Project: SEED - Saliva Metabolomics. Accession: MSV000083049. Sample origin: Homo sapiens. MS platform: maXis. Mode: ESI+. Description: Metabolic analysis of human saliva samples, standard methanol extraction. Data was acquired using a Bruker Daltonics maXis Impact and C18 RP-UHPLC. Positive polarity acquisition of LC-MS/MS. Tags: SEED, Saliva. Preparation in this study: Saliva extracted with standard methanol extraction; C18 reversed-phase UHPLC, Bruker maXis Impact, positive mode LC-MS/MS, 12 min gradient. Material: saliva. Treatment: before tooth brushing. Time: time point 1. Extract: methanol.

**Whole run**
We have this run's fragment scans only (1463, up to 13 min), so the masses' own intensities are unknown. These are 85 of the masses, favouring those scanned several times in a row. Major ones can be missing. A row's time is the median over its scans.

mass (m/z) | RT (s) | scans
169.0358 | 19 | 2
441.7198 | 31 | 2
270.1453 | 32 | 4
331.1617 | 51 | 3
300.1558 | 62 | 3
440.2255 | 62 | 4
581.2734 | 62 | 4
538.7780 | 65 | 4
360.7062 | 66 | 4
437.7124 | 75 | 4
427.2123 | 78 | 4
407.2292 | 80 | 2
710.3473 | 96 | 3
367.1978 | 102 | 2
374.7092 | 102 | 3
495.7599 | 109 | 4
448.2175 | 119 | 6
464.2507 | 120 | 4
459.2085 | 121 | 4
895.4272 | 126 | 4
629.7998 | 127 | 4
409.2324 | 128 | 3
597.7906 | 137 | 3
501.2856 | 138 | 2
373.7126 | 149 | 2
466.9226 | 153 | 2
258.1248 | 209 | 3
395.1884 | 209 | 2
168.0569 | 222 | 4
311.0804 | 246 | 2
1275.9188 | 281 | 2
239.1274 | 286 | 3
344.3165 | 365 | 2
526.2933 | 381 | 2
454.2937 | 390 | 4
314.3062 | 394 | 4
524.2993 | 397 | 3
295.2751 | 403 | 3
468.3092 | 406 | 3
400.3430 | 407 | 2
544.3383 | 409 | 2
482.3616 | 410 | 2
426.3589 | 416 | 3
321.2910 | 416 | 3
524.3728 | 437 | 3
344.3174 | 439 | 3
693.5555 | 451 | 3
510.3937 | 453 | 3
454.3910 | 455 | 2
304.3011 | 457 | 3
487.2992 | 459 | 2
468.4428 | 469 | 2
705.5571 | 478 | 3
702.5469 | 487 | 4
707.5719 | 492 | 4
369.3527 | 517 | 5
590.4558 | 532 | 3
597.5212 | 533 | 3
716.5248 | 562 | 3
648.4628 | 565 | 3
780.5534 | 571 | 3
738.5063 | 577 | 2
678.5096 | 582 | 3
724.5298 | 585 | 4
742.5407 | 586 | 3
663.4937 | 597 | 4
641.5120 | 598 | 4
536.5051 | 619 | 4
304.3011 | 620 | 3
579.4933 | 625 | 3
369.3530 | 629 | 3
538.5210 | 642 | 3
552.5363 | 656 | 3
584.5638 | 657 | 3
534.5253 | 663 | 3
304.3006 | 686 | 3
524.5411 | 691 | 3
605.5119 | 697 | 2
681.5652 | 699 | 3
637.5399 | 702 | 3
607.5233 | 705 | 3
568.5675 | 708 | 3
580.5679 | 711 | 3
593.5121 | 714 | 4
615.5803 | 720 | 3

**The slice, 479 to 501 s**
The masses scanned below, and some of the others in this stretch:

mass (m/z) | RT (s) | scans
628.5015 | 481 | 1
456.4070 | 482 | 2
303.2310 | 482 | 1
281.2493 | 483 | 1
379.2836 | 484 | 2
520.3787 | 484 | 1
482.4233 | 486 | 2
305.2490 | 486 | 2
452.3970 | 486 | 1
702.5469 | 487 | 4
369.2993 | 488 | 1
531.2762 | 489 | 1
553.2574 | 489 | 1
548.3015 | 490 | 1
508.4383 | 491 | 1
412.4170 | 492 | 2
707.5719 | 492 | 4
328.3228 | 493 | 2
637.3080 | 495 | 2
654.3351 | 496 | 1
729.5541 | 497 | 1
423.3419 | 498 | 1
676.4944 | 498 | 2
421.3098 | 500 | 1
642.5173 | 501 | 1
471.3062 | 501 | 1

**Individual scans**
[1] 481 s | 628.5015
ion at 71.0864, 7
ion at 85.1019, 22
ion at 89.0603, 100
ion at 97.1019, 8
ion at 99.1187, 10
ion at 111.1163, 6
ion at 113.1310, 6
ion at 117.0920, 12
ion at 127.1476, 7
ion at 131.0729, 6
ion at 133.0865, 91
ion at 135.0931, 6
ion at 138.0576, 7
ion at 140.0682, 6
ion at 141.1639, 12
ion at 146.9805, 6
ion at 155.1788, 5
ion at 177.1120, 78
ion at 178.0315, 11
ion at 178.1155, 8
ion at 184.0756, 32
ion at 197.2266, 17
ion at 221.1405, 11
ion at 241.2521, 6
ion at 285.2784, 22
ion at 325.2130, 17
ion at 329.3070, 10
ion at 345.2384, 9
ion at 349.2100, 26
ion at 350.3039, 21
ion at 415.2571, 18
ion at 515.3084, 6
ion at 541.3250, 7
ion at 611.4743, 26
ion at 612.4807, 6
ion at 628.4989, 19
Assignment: Peaks explained: 611.4743 C32H67O10+, 285.2784 C18H37O2+, 184.0756 C12H10NO+, 177.1120 C8H17O4+, 133.0865 C6H13O3+, 89.0603 C4H9O2+. Precursor ion composition C32H70NO10+; no structure assigned.

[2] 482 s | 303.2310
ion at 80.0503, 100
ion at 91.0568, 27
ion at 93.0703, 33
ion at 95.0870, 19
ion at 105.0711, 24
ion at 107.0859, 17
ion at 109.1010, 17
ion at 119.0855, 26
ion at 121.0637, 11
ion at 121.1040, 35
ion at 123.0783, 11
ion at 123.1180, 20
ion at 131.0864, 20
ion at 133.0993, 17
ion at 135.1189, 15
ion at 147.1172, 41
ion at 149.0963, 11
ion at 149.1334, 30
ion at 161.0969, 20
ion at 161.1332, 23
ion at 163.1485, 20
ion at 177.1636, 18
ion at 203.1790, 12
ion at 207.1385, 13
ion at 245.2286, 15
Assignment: Tentative composition C18H32NaO2+. Another ion of the same compound would help confirm this. Estimated probability 0.89.

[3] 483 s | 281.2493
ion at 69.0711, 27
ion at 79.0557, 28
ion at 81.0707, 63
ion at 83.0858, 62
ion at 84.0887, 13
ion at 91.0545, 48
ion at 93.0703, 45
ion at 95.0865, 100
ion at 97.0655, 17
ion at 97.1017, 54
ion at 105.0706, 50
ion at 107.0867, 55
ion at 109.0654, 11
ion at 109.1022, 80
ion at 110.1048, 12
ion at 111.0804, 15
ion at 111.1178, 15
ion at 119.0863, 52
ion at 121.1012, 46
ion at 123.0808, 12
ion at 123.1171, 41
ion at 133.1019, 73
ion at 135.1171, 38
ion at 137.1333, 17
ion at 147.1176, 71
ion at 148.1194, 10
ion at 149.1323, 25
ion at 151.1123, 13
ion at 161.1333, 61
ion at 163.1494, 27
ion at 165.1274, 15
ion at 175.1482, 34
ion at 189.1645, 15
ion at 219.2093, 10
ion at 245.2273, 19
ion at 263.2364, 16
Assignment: The ion is C18H33O2+. Estimated probability 1.00. Likely class: Fatty Acyls.

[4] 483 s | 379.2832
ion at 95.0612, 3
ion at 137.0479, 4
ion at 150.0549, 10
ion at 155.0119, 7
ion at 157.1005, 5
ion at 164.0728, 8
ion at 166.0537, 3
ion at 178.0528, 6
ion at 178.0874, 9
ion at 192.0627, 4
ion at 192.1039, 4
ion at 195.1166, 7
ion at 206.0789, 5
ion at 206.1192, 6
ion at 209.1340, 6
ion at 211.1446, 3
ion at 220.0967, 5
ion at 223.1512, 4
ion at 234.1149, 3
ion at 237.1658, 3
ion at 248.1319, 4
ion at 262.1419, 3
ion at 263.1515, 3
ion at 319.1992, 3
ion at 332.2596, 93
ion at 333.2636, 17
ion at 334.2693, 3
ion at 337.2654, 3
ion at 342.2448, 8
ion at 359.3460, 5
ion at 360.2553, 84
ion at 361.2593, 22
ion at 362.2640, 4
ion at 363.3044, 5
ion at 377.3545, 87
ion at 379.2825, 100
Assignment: The ion is C21H40NaO4+. Another ion of the same compound would help confirm this. Much of the strong signal is not assigned to this ion.

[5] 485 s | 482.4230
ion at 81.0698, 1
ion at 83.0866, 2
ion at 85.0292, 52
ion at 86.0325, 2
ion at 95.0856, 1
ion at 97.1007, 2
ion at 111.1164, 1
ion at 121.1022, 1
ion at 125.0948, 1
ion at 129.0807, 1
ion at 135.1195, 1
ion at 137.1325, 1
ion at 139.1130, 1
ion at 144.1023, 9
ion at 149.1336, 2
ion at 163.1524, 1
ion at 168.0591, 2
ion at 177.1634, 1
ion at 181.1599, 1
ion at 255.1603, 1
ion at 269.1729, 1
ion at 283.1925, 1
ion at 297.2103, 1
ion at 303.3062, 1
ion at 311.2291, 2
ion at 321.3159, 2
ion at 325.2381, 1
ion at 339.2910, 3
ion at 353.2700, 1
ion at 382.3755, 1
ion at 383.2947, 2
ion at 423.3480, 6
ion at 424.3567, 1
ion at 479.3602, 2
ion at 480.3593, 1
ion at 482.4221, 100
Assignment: Peaks explained: 423.3480 C26H47O4+, 339.2910 C21H39O3+, 144.1023 C7H14NO2+, 85.0292 C4H5O2+. acylcarnitine; CAR 22:1; C29H55NO4; [M+H]+.

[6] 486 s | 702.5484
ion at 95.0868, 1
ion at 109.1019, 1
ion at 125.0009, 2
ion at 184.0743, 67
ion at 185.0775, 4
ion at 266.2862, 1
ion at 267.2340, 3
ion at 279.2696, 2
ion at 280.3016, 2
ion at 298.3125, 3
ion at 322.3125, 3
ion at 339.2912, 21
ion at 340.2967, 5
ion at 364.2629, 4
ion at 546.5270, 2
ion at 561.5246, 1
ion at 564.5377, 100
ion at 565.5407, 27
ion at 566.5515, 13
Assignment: Assigned product ions: 564.5377 C36H70NO3+, 339.2912 C21H39O3+, 184.0743 C5H15NO4P+. Tentative composition C39H77NO7P+. Estimated probability 0.77. Likely class: Glycerophospholipids.

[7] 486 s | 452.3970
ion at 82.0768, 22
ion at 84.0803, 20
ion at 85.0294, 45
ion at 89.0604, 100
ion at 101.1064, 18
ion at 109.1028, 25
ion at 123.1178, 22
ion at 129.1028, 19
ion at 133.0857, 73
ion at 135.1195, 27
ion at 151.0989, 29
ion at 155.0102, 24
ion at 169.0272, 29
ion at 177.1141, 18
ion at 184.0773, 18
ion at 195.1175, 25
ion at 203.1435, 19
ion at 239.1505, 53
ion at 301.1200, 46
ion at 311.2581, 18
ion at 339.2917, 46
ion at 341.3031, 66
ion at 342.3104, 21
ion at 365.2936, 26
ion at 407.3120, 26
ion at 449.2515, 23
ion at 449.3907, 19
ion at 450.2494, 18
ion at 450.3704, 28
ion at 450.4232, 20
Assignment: By mass alone: 129.1028 C6H13N2O+, 123.1178 C9H15+, 89.0604 C4H9O2+, 85.0294 C4H5O2+, 84.0803 C5H10N+.

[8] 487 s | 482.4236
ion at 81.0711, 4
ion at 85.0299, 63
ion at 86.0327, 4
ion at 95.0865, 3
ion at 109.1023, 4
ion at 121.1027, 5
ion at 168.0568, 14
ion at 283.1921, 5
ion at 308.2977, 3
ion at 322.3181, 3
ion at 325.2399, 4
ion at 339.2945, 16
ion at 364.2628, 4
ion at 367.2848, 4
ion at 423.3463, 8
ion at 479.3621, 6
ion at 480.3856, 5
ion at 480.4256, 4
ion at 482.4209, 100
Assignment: The ion is C29H56NO4+. A better scan would help confirm this.

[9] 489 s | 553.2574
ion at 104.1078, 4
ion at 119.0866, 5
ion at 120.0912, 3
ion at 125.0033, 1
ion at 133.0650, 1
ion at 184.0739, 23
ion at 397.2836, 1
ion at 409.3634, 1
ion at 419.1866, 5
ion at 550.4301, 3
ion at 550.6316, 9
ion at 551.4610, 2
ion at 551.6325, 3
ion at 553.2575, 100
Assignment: By mass alone: 119.0866 C9H11+, 104.1078 C5H14NO+.

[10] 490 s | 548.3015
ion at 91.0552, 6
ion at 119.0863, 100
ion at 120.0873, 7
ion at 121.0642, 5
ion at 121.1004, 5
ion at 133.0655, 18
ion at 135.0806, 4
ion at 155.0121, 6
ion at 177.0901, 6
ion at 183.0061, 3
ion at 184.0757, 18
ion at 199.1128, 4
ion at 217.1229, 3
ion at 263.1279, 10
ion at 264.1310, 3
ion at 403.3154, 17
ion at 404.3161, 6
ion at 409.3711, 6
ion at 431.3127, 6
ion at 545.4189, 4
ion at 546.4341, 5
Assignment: By mass alone: 119.0863 C9H11+, 91.0552 C7H7+.

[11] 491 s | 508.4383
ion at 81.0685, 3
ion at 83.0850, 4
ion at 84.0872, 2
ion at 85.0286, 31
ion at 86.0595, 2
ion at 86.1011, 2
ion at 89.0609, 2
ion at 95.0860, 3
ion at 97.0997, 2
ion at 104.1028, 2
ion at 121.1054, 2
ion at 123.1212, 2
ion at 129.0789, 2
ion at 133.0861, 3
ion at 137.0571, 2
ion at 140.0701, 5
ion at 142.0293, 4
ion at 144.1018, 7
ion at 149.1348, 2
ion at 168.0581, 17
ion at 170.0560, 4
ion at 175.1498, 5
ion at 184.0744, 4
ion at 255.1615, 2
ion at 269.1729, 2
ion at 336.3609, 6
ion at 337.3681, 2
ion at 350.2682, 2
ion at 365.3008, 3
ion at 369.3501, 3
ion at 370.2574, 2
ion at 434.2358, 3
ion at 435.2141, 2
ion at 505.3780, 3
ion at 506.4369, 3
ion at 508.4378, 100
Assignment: By mass alone: 170.0560 C6H8N3O3+, 95.0860 C7H11+, 85.0286 C4H5O2+, 83.0850 C6H11+.

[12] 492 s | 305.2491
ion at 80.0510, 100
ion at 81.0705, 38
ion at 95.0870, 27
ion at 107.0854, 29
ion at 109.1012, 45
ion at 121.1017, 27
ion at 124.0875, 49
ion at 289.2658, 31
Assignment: Assigned product ions: 121.1017 C9H13+, 109.1012 C8H13+, 107.0854 C8H11+, 81.0705 C6H9+. Tentative composition C20H33O2+.

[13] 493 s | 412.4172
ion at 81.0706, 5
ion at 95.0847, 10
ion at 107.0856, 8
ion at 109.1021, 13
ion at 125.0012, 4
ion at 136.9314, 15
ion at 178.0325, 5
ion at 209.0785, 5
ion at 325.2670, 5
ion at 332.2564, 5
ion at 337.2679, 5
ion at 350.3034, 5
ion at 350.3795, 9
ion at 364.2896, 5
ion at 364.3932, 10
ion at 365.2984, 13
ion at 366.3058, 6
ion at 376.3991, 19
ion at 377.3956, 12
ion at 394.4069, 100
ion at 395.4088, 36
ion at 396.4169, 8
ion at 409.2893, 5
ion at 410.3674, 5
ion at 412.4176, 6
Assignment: Mass differences fit H2O to 394.4069. By mass alone: 109.1021 C8H13+, 107.0856 C8H11+, 81.0706 C6H9+.

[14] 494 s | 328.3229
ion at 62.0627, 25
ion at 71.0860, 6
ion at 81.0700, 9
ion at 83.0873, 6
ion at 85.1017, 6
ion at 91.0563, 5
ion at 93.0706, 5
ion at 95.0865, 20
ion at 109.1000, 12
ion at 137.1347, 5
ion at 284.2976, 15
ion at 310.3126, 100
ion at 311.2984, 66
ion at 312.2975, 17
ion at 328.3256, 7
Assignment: The ion is C20H42NO2+. A better scan would help confirm this.

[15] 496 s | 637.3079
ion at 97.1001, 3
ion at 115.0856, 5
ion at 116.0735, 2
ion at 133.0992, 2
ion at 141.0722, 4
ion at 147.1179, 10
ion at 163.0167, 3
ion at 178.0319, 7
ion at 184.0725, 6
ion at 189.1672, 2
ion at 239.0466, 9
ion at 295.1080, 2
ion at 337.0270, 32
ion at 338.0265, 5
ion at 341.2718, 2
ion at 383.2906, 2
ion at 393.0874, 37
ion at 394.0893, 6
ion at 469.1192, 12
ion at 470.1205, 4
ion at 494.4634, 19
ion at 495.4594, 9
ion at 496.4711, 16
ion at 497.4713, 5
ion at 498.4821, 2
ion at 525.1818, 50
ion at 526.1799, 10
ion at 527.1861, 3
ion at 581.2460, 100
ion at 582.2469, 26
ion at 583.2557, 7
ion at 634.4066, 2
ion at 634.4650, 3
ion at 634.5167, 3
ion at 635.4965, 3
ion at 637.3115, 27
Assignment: Fragment formulas: 581.2460 C29H43O8P2+, 525.1818 C25H35O8P2+, 469.1192 C21H27O8P2+, 393.0874 C15H23O8P2+, 337.0270 C18H10O5P+, 147.1179 C11H15+. Tentative composition C33H51O8P2+. Estimated probability 0.58.
Candidates for C33H50O8P2 [M+H]+, with the chance of each: CC(C)(C)c1ccc(OP2(=O)OCC3(CO2)COP(=O)(Oc2ccc(C(C)(C)C)cc2C(C)(C)C)OC3)c(C(C)(C)C)c1, p=0.47; other, p=0.53

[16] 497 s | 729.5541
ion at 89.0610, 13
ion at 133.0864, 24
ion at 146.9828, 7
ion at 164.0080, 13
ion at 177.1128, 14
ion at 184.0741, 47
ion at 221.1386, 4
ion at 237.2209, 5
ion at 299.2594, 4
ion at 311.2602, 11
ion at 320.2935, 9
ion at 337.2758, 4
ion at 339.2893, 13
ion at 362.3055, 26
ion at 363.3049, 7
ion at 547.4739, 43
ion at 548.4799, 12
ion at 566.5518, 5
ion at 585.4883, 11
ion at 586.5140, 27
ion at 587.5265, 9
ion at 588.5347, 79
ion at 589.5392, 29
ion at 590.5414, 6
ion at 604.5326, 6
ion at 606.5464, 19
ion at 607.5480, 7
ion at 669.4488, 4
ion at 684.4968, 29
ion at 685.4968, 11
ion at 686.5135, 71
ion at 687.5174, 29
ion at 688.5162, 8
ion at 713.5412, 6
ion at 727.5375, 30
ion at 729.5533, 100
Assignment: The ion is C38H79N2NaO7P+. Another ion of the same compound would help confirm this. Estimated probability 0.92.

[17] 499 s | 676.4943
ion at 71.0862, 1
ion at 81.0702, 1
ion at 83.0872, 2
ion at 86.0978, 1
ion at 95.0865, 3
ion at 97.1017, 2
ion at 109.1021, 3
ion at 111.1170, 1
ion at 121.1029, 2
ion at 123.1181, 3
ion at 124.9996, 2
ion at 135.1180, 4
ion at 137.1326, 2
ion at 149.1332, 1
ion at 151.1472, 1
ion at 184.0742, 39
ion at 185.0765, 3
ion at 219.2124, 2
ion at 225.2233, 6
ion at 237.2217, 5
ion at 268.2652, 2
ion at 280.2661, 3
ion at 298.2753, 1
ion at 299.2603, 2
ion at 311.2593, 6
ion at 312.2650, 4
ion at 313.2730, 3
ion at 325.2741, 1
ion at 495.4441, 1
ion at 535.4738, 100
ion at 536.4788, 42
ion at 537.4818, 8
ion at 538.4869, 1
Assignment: Peaks explained: 535.4738 C34H63O4+, 184.0742 C5H15NO4P+. The ion is C36H71NO8P+. Estimated probability 1.00. Likely class: Glycerophospholipids.

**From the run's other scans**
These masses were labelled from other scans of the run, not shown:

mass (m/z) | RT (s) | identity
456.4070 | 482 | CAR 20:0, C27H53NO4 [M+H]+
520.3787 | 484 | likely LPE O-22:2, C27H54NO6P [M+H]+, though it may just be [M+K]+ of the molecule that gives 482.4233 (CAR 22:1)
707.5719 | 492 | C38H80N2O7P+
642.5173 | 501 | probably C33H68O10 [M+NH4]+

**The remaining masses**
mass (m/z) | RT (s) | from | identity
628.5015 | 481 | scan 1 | C32H70NO10+
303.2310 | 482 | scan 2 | tentatively C18H32NaO2+
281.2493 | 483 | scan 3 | C18H33O2+
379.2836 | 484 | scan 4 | probably C21H40NaO4+ (the spectrum may be mixed)
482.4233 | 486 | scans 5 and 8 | CAR 22:1, C29H55NO4 [M+H]+
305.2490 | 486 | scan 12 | tentatively C20H33O2+
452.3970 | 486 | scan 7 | unknown
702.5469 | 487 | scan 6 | tentatively C39H77NO7P+
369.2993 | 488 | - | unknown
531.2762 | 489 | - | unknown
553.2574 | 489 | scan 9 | unknown
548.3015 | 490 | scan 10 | unknown
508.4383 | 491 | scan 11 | unknown
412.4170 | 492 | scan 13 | unknown
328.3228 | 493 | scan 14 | probably C20H42NO2+
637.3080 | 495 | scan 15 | tentatively C33H51O8P2+
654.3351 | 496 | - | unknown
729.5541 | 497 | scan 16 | probably C38H79N2NaO7P+
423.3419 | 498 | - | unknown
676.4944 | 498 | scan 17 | C36H71NO8P+
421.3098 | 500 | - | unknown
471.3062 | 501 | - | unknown